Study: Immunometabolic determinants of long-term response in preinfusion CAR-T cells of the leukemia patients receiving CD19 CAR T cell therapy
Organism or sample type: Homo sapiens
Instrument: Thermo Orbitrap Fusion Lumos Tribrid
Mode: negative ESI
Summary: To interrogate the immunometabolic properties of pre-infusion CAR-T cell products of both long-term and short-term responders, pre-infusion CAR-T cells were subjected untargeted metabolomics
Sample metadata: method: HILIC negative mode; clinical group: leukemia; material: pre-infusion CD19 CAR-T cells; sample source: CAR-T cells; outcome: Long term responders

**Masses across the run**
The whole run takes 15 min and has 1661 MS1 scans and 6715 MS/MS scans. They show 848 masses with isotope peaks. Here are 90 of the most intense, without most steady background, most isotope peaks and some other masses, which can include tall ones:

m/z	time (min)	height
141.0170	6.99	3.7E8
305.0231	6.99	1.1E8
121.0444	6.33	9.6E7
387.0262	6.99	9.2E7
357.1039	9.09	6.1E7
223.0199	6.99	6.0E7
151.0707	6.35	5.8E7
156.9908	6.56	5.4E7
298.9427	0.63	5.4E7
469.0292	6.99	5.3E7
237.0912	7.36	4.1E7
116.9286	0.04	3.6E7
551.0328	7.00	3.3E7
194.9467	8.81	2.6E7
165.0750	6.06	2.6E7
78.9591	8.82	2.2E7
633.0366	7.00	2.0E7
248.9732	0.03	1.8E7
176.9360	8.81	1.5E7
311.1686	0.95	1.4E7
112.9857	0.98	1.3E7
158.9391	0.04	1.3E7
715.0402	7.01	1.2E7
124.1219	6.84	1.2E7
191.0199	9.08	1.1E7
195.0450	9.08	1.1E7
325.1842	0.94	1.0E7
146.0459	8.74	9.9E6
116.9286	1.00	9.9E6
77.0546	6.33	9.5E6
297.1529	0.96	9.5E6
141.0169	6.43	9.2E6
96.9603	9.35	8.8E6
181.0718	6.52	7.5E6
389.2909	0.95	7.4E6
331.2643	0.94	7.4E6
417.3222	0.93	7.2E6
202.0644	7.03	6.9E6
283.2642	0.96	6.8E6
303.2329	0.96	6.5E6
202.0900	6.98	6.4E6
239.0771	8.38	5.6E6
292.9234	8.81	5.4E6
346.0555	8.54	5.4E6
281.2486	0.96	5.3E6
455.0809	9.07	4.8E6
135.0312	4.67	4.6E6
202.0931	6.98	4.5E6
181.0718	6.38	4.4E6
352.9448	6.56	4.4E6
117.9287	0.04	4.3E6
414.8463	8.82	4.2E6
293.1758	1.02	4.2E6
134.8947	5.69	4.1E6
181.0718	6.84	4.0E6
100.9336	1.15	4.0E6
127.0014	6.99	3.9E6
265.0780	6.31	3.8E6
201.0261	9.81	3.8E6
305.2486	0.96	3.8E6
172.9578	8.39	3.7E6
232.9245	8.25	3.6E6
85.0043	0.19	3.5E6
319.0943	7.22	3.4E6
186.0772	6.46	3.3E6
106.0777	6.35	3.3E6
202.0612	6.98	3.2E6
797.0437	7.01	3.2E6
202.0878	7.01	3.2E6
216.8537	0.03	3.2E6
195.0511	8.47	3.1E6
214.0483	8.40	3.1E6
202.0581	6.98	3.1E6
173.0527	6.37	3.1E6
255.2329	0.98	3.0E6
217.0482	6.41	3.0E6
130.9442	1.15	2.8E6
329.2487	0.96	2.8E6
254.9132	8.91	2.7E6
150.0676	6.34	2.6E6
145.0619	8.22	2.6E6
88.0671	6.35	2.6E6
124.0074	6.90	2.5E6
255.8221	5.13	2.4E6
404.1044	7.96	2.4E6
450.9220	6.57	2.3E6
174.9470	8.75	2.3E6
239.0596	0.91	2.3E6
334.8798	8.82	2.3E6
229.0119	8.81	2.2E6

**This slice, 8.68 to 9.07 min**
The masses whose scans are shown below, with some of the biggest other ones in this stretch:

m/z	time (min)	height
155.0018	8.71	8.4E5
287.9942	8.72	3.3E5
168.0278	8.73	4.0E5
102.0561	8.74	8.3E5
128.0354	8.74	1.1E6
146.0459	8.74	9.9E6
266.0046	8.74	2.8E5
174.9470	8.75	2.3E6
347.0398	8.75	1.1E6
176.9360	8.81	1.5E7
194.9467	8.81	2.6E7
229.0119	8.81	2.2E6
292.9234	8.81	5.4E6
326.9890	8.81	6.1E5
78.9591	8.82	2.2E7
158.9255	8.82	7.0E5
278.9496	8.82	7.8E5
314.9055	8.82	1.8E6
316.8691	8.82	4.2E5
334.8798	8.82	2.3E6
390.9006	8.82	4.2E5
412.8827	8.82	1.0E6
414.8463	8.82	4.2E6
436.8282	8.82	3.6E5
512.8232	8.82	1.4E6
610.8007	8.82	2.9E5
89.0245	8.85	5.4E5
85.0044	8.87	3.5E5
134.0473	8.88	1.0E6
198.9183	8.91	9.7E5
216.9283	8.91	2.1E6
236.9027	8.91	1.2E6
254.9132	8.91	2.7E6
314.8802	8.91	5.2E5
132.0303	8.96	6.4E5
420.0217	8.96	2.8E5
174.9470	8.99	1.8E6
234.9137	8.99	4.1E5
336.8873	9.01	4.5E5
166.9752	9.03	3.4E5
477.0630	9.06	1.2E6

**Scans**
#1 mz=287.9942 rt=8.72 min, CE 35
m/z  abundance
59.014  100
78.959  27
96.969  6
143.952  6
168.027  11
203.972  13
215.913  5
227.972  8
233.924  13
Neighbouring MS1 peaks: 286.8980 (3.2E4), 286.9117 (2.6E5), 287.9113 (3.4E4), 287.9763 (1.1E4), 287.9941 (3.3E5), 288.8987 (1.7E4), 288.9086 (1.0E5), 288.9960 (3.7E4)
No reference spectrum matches. Candidate ion formulas, none certain: C8H8N3O5P2-, score 0.68. The first would be C8H9N3O5P2 as [M-H]-. Under C8H8N3O5P2-: peaks explained: 227.972 C6H4N3O3P2-, 203.972 C4H4N3O3P2-, 59.014 C2H3O2-.

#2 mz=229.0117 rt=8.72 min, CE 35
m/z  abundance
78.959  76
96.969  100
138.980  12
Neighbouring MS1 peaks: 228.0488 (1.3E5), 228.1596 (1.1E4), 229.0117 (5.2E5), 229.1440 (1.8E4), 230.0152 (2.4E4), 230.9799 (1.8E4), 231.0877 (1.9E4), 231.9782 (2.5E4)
[M-H]- of C5H11O8P; best candidate, uncertain: Ribose-5-phosphate, O=CC(O)C(O)C(O)COP(=O)(O)O.
Peak assignments:
78.959 O3P-
96.969 H2O4P-
138.980 C2H4O5P- loss of C3H6O3
Ranked candidates for C5H11O8P [M-H]-:
Ribose-5-phosphate, O=CC(O)C(O)C(O)COP(=O)(O)O: 0.59
Ribose 5-phosphate, O=P(O)(O)OCC1OC(O)C(O)C1O: 0.08
not listed: 0.33

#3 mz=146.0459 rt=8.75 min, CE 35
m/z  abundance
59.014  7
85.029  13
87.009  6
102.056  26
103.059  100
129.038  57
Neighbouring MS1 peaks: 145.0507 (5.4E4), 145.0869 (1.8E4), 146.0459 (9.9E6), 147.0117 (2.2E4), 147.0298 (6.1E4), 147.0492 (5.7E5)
Ion formula C5H8NO4-; adduct and structure open. Some main peaks are unassigned, so the spectrum may be mixed.

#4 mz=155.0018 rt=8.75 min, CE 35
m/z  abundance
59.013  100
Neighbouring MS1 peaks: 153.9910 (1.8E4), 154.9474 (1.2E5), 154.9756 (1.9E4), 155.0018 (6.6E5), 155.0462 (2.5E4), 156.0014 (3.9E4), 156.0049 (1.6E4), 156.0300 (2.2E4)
Ion formula probably C3H7O5S-. The call may need more than this one scan.
Peak assignments:
59.013 C2H3O2- loss of CH4O3S
Ranked candidates for C3H8O5S [M-H]-:
LLQ, O=S(=O)(O)CC(O)CO: 0.45
2,2-dihydroxypropane-1-sulfonic acid, CC(O)(O)CS(=O)(=O)O: 0.03
not listed: 0.52

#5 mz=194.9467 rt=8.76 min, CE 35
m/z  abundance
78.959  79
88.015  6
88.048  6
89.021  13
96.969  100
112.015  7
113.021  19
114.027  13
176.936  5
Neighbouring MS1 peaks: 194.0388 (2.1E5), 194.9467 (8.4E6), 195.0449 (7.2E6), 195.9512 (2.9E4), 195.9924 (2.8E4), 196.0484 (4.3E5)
Likely inorganic or metal-containing ion.

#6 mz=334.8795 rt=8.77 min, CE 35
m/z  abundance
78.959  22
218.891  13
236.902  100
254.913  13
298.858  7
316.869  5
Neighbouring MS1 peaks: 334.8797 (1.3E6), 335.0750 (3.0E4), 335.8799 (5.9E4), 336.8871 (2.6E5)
Likely inorganic or metal-containing ion.

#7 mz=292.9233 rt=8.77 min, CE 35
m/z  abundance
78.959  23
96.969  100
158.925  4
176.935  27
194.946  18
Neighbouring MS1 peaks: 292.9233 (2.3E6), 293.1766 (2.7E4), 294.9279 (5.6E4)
Likely inorganic or metal-containing ion.

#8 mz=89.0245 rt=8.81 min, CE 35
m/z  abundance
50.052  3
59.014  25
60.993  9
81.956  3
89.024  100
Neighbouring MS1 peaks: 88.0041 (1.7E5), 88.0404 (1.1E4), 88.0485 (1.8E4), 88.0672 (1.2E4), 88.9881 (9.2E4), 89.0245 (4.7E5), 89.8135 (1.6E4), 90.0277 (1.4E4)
Likely formula C3H6O3 ([M-H]-, ion C3H5O3-).
Peak assignments:
59.014 C2H3O2- loss of CH2O
60.993 CHO3- loss of C2H4
89.024 C3H5O3- precursor
Ranked candidates for C3H6O3 [M-H]-:
oxetane-2,2-diol, OC1(O)CCO1: 0.32
3-hydroxypropionic acid, O=C(O)CCO: 0.09
2-methyloxirane-2,3-diol, CC1(O)OC1O: 0.08
Methoxyacetic acid, COCC(=O)O: 0.07
not listed: 0.44

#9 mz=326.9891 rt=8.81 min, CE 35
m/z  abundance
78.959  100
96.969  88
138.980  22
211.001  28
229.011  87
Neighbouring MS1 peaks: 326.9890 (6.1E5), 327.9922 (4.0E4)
Ion formula C5H13O12P2-; adduct and structure open.
Peak assignments:
78.959 O3P-
96.969 H2O4P-
138.980 C2H4O5P-
229.011 C5H10O8P- loss of H3PO4

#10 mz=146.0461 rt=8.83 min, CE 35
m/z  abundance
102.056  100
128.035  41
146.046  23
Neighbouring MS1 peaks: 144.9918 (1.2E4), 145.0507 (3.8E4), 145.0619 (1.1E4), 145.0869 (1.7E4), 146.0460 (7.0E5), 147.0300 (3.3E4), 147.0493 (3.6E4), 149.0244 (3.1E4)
[M-H]- of C5H9NO4; best candidate, uncertain: glutamic acid, NC(CCC(=O)O)C(=O)O.
Peak assignments:
102.056 C4H8NO2- loss of CO2
128.035 C5H6NO3- loss of H2O
146.046 C5H8NO4- precursor
Ranked candidates for C5H9NO4 [M-H]-:
glutamic acid, NC(CCC(=O)O)C(=O)O: 0.65
not listed: 0.35

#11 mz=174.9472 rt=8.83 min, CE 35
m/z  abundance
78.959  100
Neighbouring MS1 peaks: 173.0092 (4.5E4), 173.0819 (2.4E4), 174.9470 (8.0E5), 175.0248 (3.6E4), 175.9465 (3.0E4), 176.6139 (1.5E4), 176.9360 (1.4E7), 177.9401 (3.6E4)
Likely inorganic or metal-containing ion.

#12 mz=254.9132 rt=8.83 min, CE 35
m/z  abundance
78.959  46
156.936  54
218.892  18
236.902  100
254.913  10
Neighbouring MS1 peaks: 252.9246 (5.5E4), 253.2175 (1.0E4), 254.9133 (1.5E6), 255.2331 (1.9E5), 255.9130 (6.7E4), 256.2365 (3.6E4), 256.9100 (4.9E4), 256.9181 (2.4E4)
Likely inorganic or metal-containing ion.

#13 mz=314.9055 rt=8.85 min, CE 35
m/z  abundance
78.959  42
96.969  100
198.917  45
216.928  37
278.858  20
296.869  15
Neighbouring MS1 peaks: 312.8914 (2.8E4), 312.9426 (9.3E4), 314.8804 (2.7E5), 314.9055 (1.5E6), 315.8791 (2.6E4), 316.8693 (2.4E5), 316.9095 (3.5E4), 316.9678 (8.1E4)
Likely inorganic or metal-containing ion.

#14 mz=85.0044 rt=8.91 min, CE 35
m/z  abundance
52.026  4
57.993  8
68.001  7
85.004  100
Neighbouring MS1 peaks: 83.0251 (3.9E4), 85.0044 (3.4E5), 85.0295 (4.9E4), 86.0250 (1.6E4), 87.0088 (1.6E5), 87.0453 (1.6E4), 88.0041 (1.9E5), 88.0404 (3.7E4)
Likely formula C2H2N2O2 ([M-H]-, ion C2HN2O2-).
Peak assignments:
57.993 CNO2- loss of HCN
68.001 C2N2O-•
85.004 C2HN2O2- precursor
Ranked candidates for C2H2N2O2 [M-H]-:
1-cyano-N-hydroxyformamide, N#CC(=O)NO: 0.30
Furoxan, [O-][n+]1ccno1: 0.13
not listed: 0.57

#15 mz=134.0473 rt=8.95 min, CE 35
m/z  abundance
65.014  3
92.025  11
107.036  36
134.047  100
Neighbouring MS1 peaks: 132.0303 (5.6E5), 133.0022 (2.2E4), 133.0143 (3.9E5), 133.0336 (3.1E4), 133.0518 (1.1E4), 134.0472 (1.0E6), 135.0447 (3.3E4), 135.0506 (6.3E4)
Level 2: Adenine | C5H5N5 | [M-H]- | Nc1ncnc2[nH]cnc12.
Peak assignments:
65.014 C3HN2- loss of C2H3N3
92.025 C4H2N3- loss of CH2N2
107.036 C4H3N4- loss of HCN
134.047 C5H4N5- precursor

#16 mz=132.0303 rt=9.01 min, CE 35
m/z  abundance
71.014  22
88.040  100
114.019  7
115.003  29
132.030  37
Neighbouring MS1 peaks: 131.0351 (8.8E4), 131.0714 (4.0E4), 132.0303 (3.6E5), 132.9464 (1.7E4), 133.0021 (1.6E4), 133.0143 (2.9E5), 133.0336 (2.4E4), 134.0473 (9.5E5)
Best structure, with high confidence: Aspartic acid, NC(CC(=O)O)C(=O)O (C4H7NO4, [M-H]-).
Peak assignments:
71.014 C3H3O2- loss of CH3NO2
88.040 C3H6NO2- loss of CO2
114.019 C4H4NO3- loss of H2O
115.003 C4H3O4- loss of NH3
132.030 C4H6NO4- precursor
Ranked candidates for C4H7NO4 [M-H]-:
Aspartic acid, NC(CC(=O)O)C(=O)O: 0.97
not listed: 0.03

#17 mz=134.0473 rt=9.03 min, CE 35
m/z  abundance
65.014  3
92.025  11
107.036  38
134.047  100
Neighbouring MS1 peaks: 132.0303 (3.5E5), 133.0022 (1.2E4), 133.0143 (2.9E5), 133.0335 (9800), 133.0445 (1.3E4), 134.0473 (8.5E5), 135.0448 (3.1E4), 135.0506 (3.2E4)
Best structure, with high confidence: Adenine, Nc1nc[nH]c2ncnc1-2 (C5H5N5, [M-H]-).
Peak assignments:
65.014 C3HN2- loss of C2H3N3
92.025 C4H2N3- loss of CH2N2
107.036 C4H3N4- loss of HCN
134.047 C5H4N5- precursor
Ranked candidates for C5H5N5 [M-H]-:
Adenine, Nc1nc[nH]c2ncnc1-2: 0.95
not listed: 0.05

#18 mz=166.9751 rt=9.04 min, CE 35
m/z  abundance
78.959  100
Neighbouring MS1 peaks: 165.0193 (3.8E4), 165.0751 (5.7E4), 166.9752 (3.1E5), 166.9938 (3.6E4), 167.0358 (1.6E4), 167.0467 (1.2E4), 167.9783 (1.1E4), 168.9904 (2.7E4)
Likely formula C3H5O6P ([M-H]-, ion C3H4O6P-).
Peak assignments:
78.959 O3P- loss of C3H4O3
Ranked candidates for C3H5O6P [M-H]-:
Phosphoenolpyruvate, C=C(OP(=O)(O)O)C(=O)O: 0.14
phosphono 2-hydroxyprop-2-enoate, C=C(O)C(=O)OP(=O)(O)O: 0.05
Phosphonopyruvate, O=C(O)C(=O)CP(=O)(O)O: 0.05
not listed: 0.76

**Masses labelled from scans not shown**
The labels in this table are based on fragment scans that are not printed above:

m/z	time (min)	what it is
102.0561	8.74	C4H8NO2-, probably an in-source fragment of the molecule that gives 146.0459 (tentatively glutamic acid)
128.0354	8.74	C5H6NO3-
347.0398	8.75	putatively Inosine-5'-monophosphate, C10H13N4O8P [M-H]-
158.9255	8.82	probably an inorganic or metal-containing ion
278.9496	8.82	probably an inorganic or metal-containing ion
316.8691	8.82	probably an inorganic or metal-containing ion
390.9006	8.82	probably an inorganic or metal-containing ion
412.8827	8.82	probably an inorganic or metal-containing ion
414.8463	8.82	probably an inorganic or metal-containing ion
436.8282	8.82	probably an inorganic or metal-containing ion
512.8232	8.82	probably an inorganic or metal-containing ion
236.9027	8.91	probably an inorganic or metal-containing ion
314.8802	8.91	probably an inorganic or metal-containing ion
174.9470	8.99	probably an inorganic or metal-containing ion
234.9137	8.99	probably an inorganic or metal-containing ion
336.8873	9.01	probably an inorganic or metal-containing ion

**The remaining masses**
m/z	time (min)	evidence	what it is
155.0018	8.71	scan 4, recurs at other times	tentatively C3H7O5S- (perhaps background, or a peak's tail)
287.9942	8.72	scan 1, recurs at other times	not assigned (perhaps background, or a peak's tail)
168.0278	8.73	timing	probably [M+Na-2H]- of the molecule that gives 146.0459 (tentatively glutamic acid)
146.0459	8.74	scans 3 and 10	tentatively glutamic acid, C5H9NO4 [M-H]-
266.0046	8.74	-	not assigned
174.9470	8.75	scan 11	probably an inorganic or metal-containing ion
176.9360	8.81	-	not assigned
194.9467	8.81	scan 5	probably an inorganic or metal-containing ion
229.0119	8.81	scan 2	tentatively Ribose-5-phosphate, C5H11O8P [M-H]-
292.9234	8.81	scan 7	probably an inorganic or metal-containing ion
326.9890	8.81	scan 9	C5H13O12P2-
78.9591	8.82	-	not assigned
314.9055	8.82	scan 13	probably an inorganic or metal-containing ion
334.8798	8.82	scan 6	probably an inorganic or metal-containing ion
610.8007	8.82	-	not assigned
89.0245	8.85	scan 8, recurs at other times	probably C3H6O3 [M-H]- (perhaps background, or a peak's tail)
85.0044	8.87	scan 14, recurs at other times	probably C2H2N2O2 [M-H]- (perhaps background, or a peak's tail)
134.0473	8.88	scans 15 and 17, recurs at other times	putatively Adenine, C5H5N5 [M-H]- (perhaps background, or a peak's tail)
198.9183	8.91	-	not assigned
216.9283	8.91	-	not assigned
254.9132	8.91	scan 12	probably an inorganic or metal-containing ion
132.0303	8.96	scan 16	Aspartic acid, C4H7NO4 [M-H]-
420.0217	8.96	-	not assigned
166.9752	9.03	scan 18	probably C3H5O6P [M-H]-
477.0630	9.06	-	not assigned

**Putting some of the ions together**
- At 8.74 min, 3 masses probably come from one molecule, tentatively glutamic acid (C5H9NO4): 146.0459 [M-H]-, 168.0278 [M+Na-2H]- and 102.0561 fragment.